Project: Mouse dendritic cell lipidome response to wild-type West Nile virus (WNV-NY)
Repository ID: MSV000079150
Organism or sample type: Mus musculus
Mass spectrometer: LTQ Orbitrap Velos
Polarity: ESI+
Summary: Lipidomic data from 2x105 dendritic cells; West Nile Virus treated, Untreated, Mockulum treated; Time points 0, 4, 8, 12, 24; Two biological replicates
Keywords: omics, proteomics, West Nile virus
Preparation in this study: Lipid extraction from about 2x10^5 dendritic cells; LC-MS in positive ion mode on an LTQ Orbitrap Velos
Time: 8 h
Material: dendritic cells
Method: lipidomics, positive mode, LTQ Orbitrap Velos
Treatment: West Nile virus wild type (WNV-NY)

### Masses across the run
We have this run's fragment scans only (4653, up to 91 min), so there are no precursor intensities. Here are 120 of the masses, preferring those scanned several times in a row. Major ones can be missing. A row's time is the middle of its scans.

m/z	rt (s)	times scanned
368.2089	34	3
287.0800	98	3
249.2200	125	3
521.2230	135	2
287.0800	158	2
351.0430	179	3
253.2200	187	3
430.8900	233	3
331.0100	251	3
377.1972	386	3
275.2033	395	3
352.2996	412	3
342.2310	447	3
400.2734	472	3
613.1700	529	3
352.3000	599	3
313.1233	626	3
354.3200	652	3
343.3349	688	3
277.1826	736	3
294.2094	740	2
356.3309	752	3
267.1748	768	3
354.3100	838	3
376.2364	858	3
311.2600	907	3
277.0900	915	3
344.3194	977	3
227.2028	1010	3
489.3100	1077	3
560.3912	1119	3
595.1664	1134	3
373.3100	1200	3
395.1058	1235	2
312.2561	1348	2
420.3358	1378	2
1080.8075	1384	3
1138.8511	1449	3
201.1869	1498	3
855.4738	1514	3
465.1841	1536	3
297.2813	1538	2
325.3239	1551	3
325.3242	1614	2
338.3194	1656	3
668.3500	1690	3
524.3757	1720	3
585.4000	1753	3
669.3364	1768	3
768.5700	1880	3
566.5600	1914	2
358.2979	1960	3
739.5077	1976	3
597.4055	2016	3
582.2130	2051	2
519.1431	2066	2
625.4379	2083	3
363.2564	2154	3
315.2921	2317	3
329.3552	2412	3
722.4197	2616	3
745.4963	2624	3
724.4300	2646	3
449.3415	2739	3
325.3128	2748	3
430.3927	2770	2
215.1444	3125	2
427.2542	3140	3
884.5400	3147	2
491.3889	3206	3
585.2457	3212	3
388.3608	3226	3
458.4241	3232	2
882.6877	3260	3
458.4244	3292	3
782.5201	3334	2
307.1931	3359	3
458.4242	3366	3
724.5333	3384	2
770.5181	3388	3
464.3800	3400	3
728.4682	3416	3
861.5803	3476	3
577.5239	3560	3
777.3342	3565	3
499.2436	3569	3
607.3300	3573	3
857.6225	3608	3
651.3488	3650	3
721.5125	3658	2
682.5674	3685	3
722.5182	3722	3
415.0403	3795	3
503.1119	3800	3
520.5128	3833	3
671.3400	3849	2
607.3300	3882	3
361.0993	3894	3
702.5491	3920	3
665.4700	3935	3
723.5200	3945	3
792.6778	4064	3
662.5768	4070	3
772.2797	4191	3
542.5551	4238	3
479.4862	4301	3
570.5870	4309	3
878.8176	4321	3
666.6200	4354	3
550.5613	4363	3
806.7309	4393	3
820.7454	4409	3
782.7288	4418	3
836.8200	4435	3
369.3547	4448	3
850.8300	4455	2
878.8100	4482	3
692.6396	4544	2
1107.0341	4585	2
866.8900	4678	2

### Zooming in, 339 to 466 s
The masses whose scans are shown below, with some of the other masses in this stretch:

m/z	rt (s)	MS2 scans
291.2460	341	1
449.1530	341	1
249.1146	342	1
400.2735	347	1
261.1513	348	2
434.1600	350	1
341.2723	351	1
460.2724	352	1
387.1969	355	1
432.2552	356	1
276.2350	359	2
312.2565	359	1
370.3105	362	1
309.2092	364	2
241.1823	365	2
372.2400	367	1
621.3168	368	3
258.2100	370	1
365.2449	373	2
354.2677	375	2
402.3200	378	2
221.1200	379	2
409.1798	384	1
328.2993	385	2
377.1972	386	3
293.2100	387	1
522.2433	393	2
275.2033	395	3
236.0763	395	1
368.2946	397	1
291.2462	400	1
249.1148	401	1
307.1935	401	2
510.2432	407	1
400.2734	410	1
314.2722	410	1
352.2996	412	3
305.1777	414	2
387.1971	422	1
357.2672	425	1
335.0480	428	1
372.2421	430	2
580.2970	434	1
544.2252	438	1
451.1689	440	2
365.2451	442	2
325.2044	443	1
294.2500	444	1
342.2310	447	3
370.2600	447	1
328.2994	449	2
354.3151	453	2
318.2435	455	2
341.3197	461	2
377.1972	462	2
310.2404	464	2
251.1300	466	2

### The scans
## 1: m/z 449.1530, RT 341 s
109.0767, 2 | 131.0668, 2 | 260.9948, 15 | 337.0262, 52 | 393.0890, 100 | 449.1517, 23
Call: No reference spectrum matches. Formula candidates: C20H25N4O6S+, score 0.64. If right, neutral C20H24N4O6S, [M+H]+. Under C20H25N4O6S+: fragment formulas: 393.0890 C16H17N4O6S+, 337.0262 C12H9N4O6S+, 260.9948 C6H5N4O6S+. Precursor loses C4H8 to 393.0890.

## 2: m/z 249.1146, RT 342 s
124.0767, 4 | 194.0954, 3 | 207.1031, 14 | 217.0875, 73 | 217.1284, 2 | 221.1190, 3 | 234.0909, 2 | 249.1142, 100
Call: Ion formula probably C14H17O4+.
Annotated peaks: 249.1142 precursor; 221.1190 C13H17O3+; 217.0875 C13H13O3+; 207.1031 C12H15O3+

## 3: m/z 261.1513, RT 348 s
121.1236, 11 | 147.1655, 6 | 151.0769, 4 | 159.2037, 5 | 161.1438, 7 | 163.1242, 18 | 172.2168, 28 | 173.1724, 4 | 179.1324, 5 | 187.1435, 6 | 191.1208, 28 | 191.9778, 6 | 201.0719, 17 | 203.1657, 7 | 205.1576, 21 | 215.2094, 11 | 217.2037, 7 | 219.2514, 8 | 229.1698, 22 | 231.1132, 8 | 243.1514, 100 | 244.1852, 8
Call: Ion formula C16H21O3+; adduct and structure open. A better scan would help confirm this. Much of the strong signal is not assigned to this ion.

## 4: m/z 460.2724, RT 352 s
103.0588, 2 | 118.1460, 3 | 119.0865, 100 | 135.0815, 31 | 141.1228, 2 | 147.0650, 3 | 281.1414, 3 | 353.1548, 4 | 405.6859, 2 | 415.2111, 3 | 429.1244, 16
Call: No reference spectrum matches. Formula candidates: C26H38NO6+, score 0.19. By mass alone: 135.0815 C9H11O+, 119.0865 C9H11+.

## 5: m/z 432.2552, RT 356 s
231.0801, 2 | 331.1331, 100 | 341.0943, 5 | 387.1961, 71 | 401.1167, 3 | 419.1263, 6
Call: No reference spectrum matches. Formula candidates: C21H39NO6P+, score 0.18. Precursor loses C2H7N to 387.1961.

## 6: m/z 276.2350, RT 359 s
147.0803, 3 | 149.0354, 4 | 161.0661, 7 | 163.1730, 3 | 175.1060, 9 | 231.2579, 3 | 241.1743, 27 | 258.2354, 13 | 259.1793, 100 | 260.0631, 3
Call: Ion formula C18H30NO+; adduct and structure open. A better scan would help confirm this. Much of the strong signal is not assigned to this ion.

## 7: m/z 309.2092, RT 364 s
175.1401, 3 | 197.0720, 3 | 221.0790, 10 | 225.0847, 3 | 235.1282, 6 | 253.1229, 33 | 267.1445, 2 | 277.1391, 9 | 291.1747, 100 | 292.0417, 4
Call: Ion formula C18H29O4+; adduct and structure open. A better scan would help confirm this. Much of the strong signal is not assigned to this ion.

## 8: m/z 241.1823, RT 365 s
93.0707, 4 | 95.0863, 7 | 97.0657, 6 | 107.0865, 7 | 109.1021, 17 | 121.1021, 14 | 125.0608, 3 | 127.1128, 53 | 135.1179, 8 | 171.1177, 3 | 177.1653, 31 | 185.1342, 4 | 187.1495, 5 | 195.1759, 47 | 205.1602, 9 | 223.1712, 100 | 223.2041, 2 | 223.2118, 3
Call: Likely formula C14H24O3 ([M+H]+, ion C14H25O3+).
Annotated peaks: 223.1712 C14H23O2+; 205.1602 C14H21O+; 195.1759 C13H23O+; 187.1495 C14H19+; 177.1653 C13H21+; 135.1179 C10H15+; 127.1128 C8H15O+; 121.1021 C9H13+; 109.1021 C8H13+; 107.0865 C8H11+; 97.0657 C6H9O+; 95.0863 C7H11+

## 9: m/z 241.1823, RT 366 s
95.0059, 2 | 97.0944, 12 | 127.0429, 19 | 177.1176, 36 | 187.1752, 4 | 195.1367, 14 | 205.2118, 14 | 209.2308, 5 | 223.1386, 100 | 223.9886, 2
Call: Ion formula C14H25O3+; adduct and structure open. A better scan would help confirm this. Much of the strong signal is not assigned to this ion.

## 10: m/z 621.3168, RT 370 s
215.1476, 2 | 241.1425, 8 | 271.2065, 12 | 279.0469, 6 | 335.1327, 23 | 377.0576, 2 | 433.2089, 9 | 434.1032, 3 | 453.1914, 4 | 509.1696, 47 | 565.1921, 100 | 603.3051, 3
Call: Ion formula C33H51O7P2+; adduct and structure open. A better scan would help confirm this. Much of the strong signal is not assigned to this ion.

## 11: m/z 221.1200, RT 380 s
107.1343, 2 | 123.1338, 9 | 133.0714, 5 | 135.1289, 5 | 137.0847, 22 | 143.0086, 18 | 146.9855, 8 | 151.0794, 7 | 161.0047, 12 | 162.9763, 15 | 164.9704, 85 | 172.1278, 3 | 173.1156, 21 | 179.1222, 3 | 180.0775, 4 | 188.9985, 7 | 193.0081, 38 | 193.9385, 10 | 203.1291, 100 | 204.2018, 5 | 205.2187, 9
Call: Ion formula C13H17O3+; adduct and structure open. A better scan would help confirm this. Much of the strong signal is not assigned to this ion.

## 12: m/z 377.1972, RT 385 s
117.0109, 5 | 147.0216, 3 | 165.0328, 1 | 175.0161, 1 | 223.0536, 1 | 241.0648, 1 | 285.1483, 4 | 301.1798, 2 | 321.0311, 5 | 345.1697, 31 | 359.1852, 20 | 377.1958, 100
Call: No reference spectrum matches. Formula candidates: C19H30NaO6+, score 0.15. Precursor loses H2O to 359.1852, CH4O to 345.1697.

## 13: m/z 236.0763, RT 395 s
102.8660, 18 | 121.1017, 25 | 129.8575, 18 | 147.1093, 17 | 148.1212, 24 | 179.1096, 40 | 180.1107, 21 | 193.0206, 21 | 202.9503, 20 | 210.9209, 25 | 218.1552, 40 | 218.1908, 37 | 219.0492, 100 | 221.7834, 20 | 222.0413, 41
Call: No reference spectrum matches. No confident formula. Precursor loses NH3 to 219.0492. By mass alone: 121.1017 C9H13+.

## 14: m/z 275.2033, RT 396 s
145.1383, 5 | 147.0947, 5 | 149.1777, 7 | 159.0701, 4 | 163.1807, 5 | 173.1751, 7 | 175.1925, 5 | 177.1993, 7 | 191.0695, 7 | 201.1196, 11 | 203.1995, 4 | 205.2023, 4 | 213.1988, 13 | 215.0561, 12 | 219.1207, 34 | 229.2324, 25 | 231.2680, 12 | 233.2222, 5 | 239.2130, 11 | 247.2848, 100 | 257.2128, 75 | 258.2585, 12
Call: Ion formula C18H27O2+; adduct and structure open. A better scan would help confirm this. Much of the strong signal is not assigned to this ion.

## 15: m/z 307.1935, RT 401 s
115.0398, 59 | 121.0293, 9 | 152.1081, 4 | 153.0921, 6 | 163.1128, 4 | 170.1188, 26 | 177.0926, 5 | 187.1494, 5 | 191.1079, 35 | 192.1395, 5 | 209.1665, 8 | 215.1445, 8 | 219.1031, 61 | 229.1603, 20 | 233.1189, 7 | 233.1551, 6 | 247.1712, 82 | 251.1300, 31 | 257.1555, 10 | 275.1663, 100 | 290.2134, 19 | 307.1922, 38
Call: Ion formula C18H27O4+; adduct and structure open.
Annotated peaks: 307.1922 precursor; 275.1663 C17H23O3+; 257.1555 C17H21O2+; 251.1300 C14H19O4+; 247.1712 C16H23O2+; 233.1551 C15H21O2+; 233.1189 C14H17O3+; 229.1603 C16H21O+; 219.1031 C13H15O3+; 215.1445 C15H19O+; 191.1079 C12H15O2+; 187.1494 C14H19+; 177.0926 C11H13O2+; 163.1128 C11H15O+; 153.0921 C9H13O2+; 121.0293 C7H5O2+; 115.0398 C5H7O3+

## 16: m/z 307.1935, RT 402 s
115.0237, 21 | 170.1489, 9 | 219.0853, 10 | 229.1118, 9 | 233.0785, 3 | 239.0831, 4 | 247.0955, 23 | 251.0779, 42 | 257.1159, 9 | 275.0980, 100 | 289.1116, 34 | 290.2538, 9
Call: Ion formula C18H27O4+; adduct and structure open. A better scan would help confirm this. Much of the strong signal is not assigned to this ion.

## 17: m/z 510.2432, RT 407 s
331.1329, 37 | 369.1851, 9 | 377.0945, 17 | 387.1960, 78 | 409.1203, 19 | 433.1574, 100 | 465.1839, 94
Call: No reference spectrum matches. Formula candidates: C31H32N3O4+, score 0.46. Precursor loses C2H7N to 465.1839.

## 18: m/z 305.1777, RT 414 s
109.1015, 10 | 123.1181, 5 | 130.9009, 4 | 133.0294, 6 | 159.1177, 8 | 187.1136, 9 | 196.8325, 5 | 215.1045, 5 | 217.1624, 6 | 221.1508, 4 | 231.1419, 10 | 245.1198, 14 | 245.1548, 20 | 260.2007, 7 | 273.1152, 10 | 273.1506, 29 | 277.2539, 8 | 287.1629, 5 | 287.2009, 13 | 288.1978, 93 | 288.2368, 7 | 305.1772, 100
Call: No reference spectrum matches. No confident formula. Precursor loses CH4O to 273.1506, C2H4O2 to 245.1548. By mass alone: 159.1177 C12H15+, 123.1181 C9H15+, 109.1015 C8H13+.

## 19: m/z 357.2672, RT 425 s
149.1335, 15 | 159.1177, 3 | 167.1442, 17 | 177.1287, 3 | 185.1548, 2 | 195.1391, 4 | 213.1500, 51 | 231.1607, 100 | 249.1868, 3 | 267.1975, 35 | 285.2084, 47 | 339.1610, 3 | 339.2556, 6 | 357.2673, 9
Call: Formula only (level 4): C20H36O5, [M+H]+.
Annotated peaks: 357.2673 precursor; 339.2556 C20H35O4+; 285.2084 C16H29O4+; 267.1975 C16H27O3+; 231.1607 C12H23O4+; 213.1500 C12H21O3+; 167.1442 C11H19O+; 149.1335 C11H17+

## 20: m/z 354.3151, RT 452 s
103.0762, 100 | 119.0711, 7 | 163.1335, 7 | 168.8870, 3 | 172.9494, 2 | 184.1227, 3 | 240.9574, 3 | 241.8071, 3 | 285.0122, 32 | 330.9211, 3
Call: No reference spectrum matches. No confident formula. By mass alone: 119.0711 C5H11O3+, 103.0762 C5H11O2+.

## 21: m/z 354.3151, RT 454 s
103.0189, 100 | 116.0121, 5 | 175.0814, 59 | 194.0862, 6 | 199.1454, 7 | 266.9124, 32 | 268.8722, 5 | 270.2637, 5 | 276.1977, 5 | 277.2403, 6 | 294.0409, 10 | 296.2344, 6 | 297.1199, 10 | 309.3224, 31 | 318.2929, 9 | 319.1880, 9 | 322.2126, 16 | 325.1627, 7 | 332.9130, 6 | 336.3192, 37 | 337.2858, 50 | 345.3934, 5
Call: Ion formula probably C20H40N3O2+. Much of the strong signal is not assigned to this ion.

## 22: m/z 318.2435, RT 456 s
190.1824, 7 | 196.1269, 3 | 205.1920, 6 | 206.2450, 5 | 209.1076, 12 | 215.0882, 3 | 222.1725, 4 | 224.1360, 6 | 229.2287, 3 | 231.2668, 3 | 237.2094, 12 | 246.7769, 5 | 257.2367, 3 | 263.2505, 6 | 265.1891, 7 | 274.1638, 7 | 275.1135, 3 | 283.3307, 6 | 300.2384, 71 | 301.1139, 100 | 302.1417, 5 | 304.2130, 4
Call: Ion formula C18H33NNaO2+; adduct and structure open. This ion alone may not settle the call.

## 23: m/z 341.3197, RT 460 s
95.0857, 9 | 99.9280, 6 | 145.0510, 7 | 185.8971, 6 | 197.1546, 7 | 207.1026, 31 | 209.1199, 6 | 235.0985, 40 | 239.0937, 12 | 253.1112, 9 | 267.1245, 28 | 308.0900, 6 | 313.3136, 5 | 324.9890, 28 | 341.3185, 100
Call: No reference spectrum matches. No confident formula. By mass alone: 95.0857 C7H11+.

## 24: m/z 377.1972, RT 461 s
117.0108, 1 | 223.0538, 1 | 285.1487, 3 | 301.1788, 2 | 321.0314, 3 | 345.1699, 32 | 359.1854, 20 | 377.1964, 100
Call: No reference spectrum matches. Formula candidates: C19H30NaO6+, score 0.55. If right, neutral C19H30O6, [M+Na]+. Under C19H30NaO6+: fragment formulas: 359.1854 C19H28NaO5+, 345.1699 C18H26NaO5+, 301.1788 C17H26NaO3+, 285.1487 C16H22NaO3+. Precursor loses H2O to 359.1854, CH4O to 345.1699.

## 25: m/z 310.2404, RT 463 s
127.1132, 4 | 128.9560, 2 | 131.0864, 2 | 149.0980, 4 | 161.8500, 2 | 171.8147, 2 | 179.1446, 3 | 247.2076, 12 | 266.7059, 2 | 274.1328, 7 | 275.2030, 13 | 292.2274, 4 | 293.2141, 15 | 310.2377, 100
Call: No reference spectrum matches. Formula candidates: C18H32NO3+, score 0.95. Under C18H32NO3+: fragments: 293.2141 C18H29O3+, 275.2030 C18H27O2+, 247.2076 C17H27O+, 179.1446 C12H19O+, 149.0980 C10H13O+, 131.0864 C10H11+, 127.1132 C8H15O+. Precursor loses NH3 to 293.2141, H2O + NH3 to 275.2030.

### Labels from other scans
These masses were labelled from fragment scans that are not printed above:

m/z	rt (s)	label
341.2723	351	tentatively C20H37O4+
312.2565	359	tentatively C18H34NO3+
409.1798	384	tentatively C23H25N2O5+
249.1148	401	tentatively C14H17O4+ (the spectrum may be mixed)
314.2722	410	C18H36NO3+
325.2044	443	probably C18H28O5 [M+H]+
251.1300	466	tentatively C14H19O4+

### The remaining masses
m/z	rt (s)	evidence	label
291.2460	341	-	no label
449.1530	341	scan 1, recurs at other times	no label (perhaps background, or a peak's tail)
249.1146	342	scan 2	tentatively C14H17O4+
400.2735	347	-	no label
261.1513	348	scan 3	probably C16H21O3+ (the spectrum may be mixed)
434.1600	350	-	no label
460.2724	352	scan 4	no label
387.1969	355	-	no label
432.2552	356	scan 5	no label
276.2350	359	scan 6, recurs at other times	probably C18H30NO+ (the spectrum may be mixed) (perhaps background, or a peak's tail)
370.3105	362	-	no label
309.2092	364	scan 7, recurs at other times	probably C18H29O4+ (the spectrum may be mixed) (perhaps background, or a peak's tail)
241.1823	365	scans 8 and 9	probably C14H24O3 [M+H]+
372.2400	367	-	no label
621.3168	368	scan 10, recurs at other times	probably C33H51O7P2+ (the spectrum may be mixed) (perhaps background, or a peak's tail)
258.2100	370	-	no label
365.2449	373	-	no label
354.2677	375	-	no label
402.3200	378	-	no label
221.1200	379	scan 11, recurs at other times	probably C13H17O3+ (the spectrum may be mixed) (perhaps background, or a peak's tail)
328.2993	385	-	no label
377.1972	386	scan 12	no label
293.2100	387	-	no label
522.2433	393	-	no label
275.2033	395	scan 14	probably C18H27O2+ (the spectrum may be mixed)
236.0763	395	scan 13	no label
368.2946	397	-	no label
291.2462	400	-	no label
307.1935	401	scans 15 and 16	C18H27O4+
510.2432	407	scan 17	no label
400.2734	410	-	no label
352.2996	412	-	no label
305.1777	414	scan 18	no label
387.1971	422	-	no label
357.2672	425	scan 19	probably C20H36O5 [M+H]+
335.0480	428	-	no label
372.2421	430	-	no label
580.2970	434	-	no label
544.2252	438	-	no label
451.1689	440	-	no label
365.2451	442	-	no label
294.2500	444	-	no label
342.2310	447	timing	probably [M+NH4]+ of the molecule that gives 325.2044 (C18H28O5)
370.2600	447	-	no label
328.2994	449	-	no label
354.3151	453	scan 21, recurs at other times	tentatively C20H40N3O2+ (the spectrum may be mixed) (perhaps background, or a peak's tail)
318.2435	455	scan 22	probably C18H33NNaO2+
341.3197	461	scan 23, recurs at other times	no label (perhaps background, or a peak's tail)
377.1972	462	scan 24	no label
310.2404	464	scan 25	no label

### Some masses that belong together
- At 443 s, 2 masses probably come from one molecule, C18H28O5: 325.2044 [M+H]+ and 342.2310 [M+NH4]+.